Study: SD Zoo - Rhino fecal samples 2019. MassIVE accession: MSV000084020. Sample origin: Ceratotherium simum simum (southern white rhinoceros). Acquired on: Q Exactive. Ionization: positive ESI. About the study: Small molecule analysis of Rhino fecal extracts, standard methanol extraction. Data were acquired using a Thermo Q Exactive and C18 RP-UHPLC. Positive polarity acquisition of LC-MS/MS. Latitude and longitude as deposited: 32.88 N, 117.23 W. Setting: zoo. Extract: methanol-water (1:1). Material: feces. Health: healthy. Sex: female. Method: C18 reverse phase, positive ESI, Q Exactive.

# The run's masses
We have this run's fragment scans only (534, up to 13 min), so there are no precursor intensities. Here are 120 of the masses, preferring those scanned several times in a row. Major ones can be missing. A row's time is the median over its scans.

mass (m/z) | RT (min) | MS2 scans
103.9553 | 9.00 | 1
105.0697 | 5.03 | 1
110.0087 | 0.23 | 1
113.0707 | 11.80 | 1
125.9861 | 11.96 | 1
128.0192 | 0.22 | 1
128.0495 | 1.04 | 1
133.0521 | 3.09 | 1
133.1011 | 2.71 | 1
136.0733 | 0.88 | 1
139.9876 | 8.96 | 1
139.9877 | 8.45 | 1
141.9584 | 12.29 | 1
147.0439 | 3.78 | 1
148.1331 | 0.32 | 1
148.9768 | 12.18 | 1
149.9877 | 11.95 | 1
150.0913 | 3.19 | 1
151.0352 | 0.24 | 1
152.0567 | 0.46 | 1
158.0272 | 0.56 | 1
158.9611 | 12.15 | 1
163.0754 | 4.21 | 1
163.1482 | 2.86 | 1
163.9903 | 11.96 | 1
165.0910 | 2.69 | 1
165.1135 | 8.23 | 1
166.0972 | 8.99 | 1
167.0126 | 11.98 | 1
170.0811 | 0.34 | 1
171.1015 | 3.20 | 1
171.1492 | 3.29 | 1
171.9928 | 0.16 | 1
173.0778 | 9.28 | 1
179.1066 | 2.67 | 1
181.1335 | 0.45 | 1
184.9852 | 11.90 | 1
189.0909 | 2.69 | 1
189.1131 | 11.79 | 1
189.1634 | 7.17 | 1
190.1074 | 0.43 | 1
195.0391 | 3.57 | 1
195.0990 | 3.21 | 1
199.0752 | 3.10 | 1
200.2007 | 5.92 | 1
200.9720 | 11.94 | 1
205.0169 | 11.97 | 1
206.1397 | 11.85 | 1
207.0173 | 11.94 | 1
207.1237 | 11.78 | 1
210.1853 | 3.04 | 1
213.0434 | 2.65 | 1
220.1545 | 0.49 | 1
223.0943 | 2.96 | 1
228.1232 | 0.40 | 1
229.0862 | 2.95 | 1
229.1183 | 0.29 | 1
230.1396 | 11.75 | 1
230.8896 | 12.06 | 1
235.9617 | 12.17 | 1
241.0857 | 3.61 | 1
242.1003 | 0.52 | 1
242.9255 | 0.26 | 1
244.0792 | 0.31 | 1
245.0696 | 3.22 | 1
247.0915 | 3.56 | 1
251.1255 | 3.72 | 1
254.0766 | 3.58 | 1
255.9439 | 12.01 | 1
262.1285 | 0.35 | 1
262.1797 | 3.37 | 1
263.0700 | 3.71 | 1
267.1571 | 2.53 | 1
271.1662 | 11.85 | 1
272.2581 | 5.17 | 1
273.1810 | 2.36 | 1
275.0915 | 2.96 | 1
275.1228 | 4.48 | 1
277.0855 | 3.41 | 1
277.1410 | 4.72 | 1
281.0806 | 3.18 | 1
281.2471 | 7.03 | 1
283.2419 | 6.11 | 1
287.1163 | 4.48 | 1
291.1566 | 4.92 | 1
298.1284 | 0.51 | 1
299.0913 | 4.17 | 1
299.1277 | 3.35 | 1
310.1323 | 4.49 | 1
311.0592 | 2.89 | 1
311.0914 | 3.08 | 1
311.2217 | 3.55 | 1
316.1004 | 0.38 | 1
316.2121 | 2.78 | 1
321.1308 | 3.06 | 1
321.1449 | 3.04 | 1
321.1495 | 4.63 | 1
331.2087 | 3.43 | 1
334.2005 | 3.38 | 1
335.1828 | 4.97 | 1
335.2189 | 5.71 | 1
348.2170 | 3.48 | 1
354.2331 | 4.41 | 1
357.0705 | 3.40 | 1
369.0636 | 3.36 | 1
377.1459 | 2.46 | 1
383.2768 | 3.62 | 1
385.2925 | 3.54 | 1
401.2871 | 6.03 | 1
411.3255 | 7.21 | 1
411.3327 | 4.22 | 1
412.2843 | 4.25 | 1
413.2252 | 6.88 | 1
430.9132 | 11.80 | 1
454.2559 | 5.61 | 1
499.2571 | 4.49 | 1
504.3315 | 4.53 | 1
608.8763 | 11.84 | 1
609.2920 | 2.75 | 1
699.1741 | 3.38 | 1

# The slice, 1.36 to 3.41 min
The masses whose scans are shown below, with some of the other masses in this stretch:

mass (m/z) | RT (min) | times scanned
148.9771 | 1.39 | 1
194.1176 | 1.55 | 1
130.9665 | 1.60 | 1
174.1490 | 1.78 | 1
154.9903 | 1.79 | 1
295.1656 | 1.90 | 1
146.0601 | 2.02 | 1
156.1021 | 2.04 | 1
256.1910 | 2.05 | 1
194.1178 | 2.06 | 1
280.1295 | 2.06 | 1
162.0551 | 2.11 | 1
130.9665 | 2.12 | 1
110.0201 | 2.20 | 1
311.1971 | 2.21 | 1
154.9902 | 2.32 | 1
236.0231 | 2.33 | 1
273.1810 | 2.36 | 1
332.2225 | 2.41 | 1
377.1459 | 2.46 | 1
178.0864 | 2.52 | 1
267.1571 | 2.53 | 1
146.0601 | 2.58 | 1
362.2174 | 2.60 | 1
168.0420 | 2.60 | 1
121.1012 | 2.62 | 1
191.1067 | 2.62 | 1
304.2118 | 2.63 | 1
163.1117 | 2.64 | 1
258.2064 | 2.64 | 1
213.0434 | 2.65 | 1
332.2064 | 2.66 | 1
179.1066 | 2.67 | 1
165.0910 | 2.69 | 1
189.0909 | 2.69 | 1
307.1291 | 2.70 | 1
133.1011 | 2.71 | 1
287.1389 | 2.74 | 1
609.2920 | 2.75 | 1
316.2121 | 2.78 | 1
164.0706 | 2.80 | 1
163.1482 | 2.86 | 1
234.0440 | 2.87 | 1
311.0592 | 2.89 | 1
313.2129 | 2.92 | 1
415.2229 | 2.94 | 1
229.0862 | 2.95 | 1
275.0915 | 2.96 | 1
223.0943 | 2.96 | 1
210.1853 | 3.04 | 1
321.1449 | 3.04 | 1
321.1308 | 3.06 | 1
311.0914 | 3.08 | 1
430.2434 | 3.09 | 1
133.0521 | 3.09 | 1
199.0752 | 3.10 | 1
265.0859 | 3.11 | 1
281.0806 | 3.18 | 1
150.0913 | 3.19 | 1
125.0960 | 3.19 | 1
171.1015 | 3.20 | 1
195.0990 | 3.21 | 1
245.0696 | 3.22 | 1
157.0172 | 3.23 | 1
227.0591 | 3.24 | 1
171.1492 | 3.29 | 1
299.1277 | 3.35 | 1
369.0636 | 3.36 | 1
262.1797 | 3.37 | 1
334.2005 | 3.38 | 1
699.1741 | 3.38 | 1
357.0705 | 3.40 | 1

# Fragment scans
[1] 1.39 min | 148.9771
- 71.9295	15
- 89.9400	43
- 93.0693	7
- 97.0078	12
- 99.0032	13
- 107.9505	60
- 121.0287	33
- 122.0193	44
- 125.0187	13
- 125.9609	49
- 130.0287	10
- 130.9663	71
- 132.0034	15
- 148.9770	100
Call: Likely inorganic or metal-containing ion.

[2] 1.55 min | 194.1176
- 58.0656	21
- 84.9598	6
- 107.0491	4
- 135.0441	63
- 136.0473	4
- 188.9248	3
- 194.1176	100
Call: Tentatively (4-carboxyphenyl)methyl-trimethylazanium, C[N+](C)(C)Cc1ccc(C(=O)O)cc1 (C11H16NO2, [M]+).
Peak formulas, by exact mass:
  194.1176 C11H16NO2+ (precursor)
  135.0441 C8H7O2+ (C3H9N lost)
  107.0491 C7H7O+ (C4H9NO lost)
  58.0656 C3H8N+
Candidates for C11H16NO2 [M]+, with the chance of each:
  (4-carboxyphenyl)methyl-trimethylazanium, C[N+](C)(C)Cc1ccc(C(=O)O)cc1: 57%
  (3-carboxyphenyl)methyl-trimethylazanium, C[N+](C)(C)Cc1cccc(C(=O)O)c1: 6%
  not listed: 37%

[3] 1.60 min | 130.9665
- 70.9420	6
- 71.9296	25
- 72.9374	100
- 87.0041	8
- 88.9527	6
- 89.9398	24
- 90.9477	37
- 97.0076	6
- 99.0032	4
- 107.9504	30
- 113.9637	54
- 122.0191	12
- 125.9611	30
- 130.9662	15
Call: Likely inorganic or metal-containing ion.

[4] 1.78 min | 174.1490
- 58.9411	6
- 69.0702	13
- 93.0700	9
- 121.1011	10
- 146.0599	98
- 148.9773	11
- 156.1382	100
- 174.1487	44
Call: Tentatively 9-aminononanoic acid, NCCCCCCCCC(=O)O (C9H19NO2, [M+H]+).
Peak formulas, by exact mass:
  174.1487 C9H20NO2+ (precursor)
  156.1382 C9H18NO+ (H2O lost)
  121.1011 C9H13+ (2 H2O + NH3 lost)
  93.0700 C7H9+
  69.0702 C5H9+
Candidates for C9H19NO2 [M+H]+, with the chance of each:
  9-aminononanoic acid, NCCCCCCCCC(=O)O: 64%
  not listed: 36%

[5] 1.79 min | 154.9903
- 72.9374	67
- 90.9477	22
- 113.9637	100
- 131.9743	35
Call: Likely inorganic or metal-containing ion.

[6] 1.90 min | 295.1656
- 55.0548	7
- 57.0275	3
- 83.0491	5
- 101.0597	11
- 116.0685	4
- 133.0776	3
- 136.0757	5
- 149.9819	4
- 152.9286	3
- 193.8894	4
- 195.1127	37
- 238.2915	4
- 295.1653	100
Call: Composition C15H23N2O4+; not identified further.
Peak formulas, by exact mass:
  295.1653 C15H23N2O4+ (precursor)
  195.1127 C10H15N2O2+
  136.0757 C8H10NO+
  101.0597 C5H9O2+
  83.0491 C5H7O+
  55.0548 C4H7+

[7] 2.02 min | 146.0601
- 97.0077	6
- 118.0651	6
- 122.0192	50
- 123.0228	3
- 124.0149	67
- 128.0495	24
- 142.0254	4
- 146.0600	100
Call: Composition C9H8NO+; not identified further.

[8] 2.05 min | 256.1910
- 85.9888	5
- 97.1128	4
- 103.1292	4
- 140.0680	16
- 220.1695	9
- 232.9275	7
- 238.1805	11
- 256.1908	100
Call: Ion formula probably C14H26NO3+.

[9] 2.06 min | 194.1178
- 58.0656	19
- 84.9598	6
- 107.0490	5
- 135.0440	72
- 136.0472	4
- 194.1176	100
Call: Tentatively (4-carboxyphenyl)methyl-trimethylazanium, C[N+](C)(C)Cc1ccc(C(=O)O)cc1 (C11H16NO2, [M]+).
Peak formulas, by exact mass:
  194.1176 C11H16NO2+ (precursor)
  135.0440 C8H7O2+ (C3H9N lost)
  107.0490 C7H7O+ (C4H9NO lost)
  58.0656 C3H8N+
Candidates for C11H16NO2 [M]+, with the chance of each:
  (4-carboxyphenyl)methyl-trimethylazanium, C[N+](C)(C)Cc1ccc(C(=O)O)cc1: 57%
  (3-carboxyphenyl)methyl-trimethylazanium, C[N+](C)(C)Cc1cccc(C(=O)O)c1: 6%
  not listed: 37%

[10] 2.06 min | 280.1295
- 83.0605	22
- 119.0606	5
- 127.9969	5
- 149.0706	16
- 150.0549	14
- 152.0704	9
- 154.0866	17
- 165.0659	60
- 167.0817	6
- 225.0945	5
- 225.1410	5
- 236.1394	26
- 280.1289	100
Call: Losses from the precursor: CO2 to 236.1394. Small ions: 167.0817 C8H11N2O2+, 154.0866 C8H12NO2+, 152.0704 C8H10NO2+, 119.0606 C7H7N2+, 83.0605 C4H7N2+. Tentative formulas, best first: C13H18N3O4+ 0.43. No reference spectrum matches.

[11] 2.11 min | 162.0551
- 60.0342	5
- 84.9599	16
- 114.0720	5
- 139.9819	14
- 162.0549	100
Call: Ion formula probably C9H8NO2+. A better scan would help confirm this.

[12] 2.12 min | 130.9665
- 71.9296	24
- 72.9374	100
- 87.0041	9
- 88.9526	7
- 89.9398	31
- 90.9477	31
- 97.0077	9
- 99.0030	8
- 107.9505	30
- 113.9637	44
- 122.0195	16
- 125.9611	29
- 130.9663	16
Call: Likely inorganic or metal-containing ion.

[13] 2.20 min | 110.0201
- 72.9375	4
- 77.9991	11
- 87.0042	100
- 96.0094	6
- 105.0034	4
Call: Likely inorganic or metal-containing ion. A better scan would help confirm this.

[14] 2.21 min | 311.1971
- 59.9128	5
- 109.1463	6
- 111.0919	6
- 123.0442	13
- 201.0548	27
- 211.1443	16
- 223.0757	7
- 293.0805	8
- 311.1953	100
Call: Small ions: 123.0442 C7H7O2+, 111.0919 C6H11N2+. No confident formula. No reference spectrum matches.

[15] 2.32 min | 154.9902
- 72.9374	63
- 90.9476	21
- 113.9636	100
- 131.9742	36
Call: Likely inorganic or metal-containing ion.

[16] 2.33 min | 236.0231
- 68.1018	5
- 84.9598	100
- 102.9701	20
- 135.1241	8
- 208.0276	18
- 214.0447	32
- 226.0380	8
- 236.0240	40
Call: Probably not a sample metabolite as such: calcium adduct ion, CaC9H10NO4+.

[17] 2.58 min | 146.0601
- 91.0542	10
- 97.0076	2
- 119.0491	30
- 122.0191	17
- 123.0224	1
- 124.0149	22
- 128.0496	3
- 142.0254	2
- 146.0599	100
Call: Composition C9H8NO+; not identified further.
Peak formulas, by exact mass:
  146.0599 C9H8NO+ (precursor)
  128.0496 C9H6N+ (H2O lost)
  119.0491 C8H7O+ (HCN lost)
  91.0542 C7H7+ (C2HNO lost)

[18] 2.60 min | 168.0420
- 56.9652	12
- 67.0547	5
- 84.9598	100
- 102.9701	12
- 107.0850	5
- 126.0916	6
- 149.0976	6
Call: Composition C9H7NNaO+; not identified further. This ion alone may not settle the call. Some main peaks are unassigned, so the spectrum may be mixed.

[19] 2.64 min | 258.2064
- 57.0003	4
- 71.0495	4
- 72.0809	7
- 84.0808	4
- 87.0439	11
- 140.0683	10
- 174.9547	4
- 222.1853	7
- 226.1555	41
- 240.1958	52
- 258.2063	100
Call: Ion C14H28NO3+, likely [M+H]+ of C14H27NO3; structure open.
Peak formulas, by exact mass:
  258.2063 C14H28NO3+ (precursor)
  240.1958 C14H26NO2+ (H2O lost)
  222.1853 C14H24NO+ (2 H2O lost)
  87.0439 C4H7O2+
  84.0808 C5H10N+
  72.0809 C4H10N+
  71.0495 C4H7O+

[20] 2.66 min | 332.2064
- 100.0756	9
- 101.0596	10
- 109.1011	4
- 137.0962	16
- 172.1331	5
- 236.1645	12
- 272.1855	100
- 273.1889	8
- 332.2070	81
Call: Composition C16H30NO6+; not identified further.
Peak formulas, by exact mass:
  332.2070 C16H30NO6+ (precursor)
  272.1855 C14H26NO4+ (C2H4O2 lost)
  236.1645 C14H22NO2+
  172.1331 C9H18NO2+
  137.0962 C9H13O+
  109.1011 C8H13+
  101.0596 C5H9O2+
  100.0756 C5H10NO+

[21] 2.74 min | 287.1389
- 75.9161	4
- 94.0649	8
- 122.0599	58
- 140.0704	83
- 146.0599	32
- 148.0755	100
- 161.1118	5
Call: Composition C16H19N2O3+; not identified further.
Peak formulas, by exact mass:
  148.0755 C9H10NO+
  146.0599 C9H8NO+
  140.0704 C7H10NO2+
  122.0599 C7H8NO+
  94.0649 C6H8N+

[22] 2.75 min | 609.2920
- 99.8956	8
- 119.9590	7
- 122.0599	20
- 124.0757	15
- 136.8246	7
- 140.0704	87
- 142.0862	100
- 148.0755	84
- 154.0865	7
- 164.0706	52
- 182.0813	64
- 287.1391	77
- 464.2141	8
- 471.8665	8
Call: Small ions: 154.0865 C8H12NO2+, 142.0862 C7H12NO2+, 140.0704 C7H10NO2+, 124.0757 C7H10NO+, 122.0599 C7H8NO+. Tentative formulas, best first: C32H41N4O8+ 0.12. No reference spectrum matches.

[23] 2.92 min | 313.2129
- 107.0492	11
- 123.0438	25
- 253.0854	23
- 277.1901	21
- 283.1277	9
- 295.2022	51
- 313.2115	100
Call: Ion C16H29N2O4+, likely [M+H]+ of C16H28N2O4; structure open.
Peak formulas, by exact mass:
  313.2115 C16H29N2O4+ (precursor)
  295.2022 C16H27N2O3+ (H2O lost)
  277.1901 C16H25N2O2+ (2 H2O lost)
  123.0438 C7H7O2+
  107.0492 C7H7O+
Candidates for C16H28N2O4 [M+H]+, with the chance of each:
  CCCCCCCCc1cn2c(n1)C(O)C(O)C(O)C2CO: 17%
  3-[3,5,6-tris(3-hydroxypropyl)pyrazin-2-yl]propan-1-ol, OCCCc1nc(CCCO)c(CCCO)nc1CCCO: 8%
  3-[3,5,6-tris(3-hydroxypropyl)pyridazin-4-yl]propan-1-ol, OCCCc1nnc(CCCO)c(CCCO)c1CCCO: 4%
  not listed: 71%

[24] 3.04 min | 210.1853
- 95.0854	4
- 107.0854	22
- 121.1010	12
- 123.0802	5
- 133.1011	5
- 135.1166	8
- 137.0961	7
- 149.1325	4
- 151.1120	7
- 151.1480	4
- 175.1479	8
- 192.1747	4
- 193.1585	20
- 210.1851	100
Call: Ion C13H24NO+, likely [M+H]+ of C13H23NO; structure open.
Peak formulas, by exact mass:
  210.1851 C13H24NO+ (precursor)
  193.1585 C13H21O+ (NH3 lost)
  192.1747 C13H22N+ (H2O lost)
  175.1479 C13H19+ (H2O + NH3 lost)
  151.1480 C11H19+ (C2H5NO lost)
  151.1120 C10H15O+ (C3H9N lost)
  149.1325 C11H17+ (C2H7NO lost)
  137.0961 C9H13O+ (C4H11N lost)
  135.1166 C10H15+ (C3H9NO lost)
  133.1011 C10H13+
  123.0802 C8H11O+ (C5H13N lost)
  121.1010 C9H13+ (C4H11NO lost)
  107.0854 C8H11+
  95.0854 C7H11+

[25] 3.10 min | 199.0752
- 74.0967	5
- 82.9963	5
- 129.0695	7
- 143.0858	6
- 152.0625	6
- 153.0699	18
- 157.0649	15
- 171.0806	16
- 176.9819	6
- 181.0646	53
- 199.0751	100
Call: Ion C13H11O2+, likely [M+H]+ of C13H10O2; structure open.
Peak formulas, by exact mass:
  199.0751 C13H11O2+ (precursor)
  181.0646 C13H9O+ (H2O lost)
  171.0806 C12H11O+ (CO lost)
  157.0649 C11H9O+ (C2H2O lost)
  153.0699 C12H9+ (CH2O2 lost)
  152.0625 C12H8+•
  143.0858 C11H11+ (C2O2 lost)
  129.0695 C10H9+ (C3H2O2 lost)

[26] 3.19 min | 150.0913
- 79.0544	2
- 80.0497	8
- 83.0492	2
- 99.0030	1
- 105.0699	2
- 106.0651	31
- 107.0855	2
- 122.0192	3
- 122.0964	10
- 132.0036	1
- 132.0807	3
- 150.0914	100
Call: Composition C9H12NO+; not identified further.
Peak formulas, by exact mass:
  150.0914 C9H12NO+ (precursor)
  132.0807 C9H10N+ (H2O lost)
  122.0964 C8H12N+ (CO lost)
  107.0855 C8H11+ (HNCO lost)
  106.0651 C7H8N+ (C2H4O lost)
  105.0699 C8H9+ (CH3NO lost)
  83.0492 C5H7O+ (C4H5N lost)
  80.0497 C5H6N+ (C4H6O lost)
  79.0544 C6H7+ (C3H5NO lost)

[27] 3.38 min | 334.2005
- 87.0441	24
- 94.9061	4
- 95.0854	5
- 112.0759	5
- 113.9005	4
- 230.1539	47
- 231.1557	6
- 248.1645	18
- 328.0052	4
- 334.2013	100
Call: Composition C19H28NO4+; not identified further.
Peak formulas, by exact mass:
  334.2013 C19H28NO4+ (precursor)
  248.1645 C15H22NO2+ (C4H6O2 lost)
  230.1539 C15H20NO+
  112.0759 C6H10NO+
  95.0854 C7H11+
  87.0441 C4H7O2+

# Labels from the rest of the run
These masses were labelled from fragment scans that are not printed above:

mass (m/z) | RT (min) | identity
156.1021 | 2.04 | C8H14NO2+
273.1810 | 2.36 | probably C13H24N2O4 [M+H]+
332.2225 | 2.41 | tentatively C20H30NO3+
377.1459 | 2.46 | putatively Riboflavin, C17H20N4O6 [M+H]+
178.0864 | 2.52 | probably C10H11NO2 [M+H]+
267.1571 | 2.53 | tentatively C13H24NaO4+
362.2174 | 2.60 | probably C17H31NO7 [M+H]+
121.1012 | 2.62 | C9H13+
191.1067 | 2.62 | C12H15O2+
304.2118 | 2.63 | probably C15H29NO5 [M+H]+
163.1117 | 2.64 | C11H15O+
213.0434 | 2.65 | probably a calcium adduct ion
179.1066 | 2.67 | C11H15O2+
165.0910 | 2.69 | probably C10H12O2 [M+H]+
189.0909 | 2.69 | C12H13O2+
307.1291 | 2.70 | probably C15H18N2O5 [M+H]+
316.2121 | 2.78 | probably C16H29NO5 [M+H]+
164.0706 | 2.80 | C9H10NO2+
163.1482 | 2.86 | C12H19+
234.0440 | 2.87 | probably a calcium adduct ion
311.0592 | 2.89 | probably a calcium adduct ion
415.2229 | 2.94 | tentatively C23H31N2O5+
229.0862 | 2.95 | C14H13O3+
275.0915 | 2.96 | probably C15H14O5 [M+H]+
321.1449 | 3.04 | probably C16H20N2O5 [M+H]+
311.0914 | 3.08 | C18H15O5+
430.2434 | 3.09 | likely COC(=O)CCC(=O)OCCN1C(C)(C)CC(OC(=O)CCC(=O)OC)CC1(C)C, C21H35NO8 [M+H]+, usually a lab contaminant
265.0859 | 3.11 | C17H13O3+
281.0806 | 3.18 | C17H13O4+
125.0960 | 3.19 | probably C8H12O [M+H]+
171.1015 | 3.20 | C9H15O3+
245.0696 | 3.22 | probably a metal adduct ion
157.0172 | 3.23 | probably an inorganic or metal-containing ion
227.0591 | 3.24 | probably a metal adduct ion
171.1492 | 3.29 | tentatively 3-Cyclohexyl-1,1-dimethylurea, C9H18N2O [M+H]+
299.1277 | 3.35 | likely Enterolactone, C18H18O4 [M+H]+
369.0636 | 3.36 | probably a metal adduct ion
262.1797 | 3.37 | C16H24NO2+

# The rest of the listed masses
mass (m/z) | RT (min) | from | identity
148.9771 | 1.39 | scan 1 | probably an inorganic or metal-containing ion
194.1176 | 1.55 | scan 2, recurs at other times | tentatively (4-carboxyphenyl)methyl-trimethylazanium, C11H16NO2 [M]+, usually a lab contaminant (perhaps background, or a peak's tail)
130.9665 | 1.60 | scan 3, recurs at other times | probably an inorganic or metal-containing ion (perhaps background, or a peak's tail)
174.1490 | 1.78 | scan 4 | tentatively 9-aminononanoic acid, C9H19NO2 [M+H]+
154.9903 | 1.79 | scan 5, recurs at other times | probably an inorganic or metal-containing ion (perhaps background, or a peak's tail)
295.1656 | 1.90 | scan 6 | C15H23N2O4+
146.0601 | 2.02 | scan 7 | probably C9H8NO+
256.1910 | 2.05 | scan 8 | tentatively C14H26NO3+
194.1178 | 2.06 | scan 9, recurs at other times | tentatively (4-carboxyphenyl)methyl-trimethylazanium, C11H16NO2 [M]+, usually a lab contaminant (perhaps background, or a peak's tail)
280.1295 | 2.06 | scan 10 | unknown
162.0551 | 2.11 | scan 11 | tentatively C9H8NO2+
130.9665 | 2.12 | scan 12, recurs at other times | probably an inorganic or metal-containing ion (perhaps background, or a peak's tail)
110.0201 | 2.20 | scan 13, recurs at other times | probably an inorganic or metal-containing ion (perhaps background, or a peak's tail)
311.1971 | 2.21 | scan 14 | unknown
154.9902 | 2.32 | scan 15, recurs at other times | probably an inorganic or metal-containing ion (perhaps background, or a peak's tail)
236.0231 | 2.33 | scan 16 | probably a calcium adduct ion
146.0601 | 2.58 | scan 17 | C9H8NO+
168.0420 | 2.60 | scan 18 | probably C9H7NNaO+ (the spectrum may be mixed)
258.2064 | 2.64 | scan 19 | probably C14H27NO3 [M+H]+
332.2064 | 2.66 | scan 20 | C16H30NO6+
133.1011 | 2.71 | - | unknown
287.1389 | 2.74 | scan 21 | C16H19N2O3+
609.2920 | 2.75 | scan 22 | unknown
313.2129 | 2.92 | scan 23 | probably C16H28N2O4 [M+H]+
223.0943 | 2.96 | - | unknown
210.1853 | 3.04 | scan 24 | probably C13H23NO [M+H]+
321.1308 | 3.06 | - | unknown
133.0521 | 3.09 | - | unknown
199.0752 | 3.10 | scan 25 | probably C13H10O2 [M+H]+
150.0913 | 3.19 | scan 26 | C9H12NO+
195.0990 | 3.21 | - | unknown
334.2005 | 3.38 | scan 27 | C19H28NO4+
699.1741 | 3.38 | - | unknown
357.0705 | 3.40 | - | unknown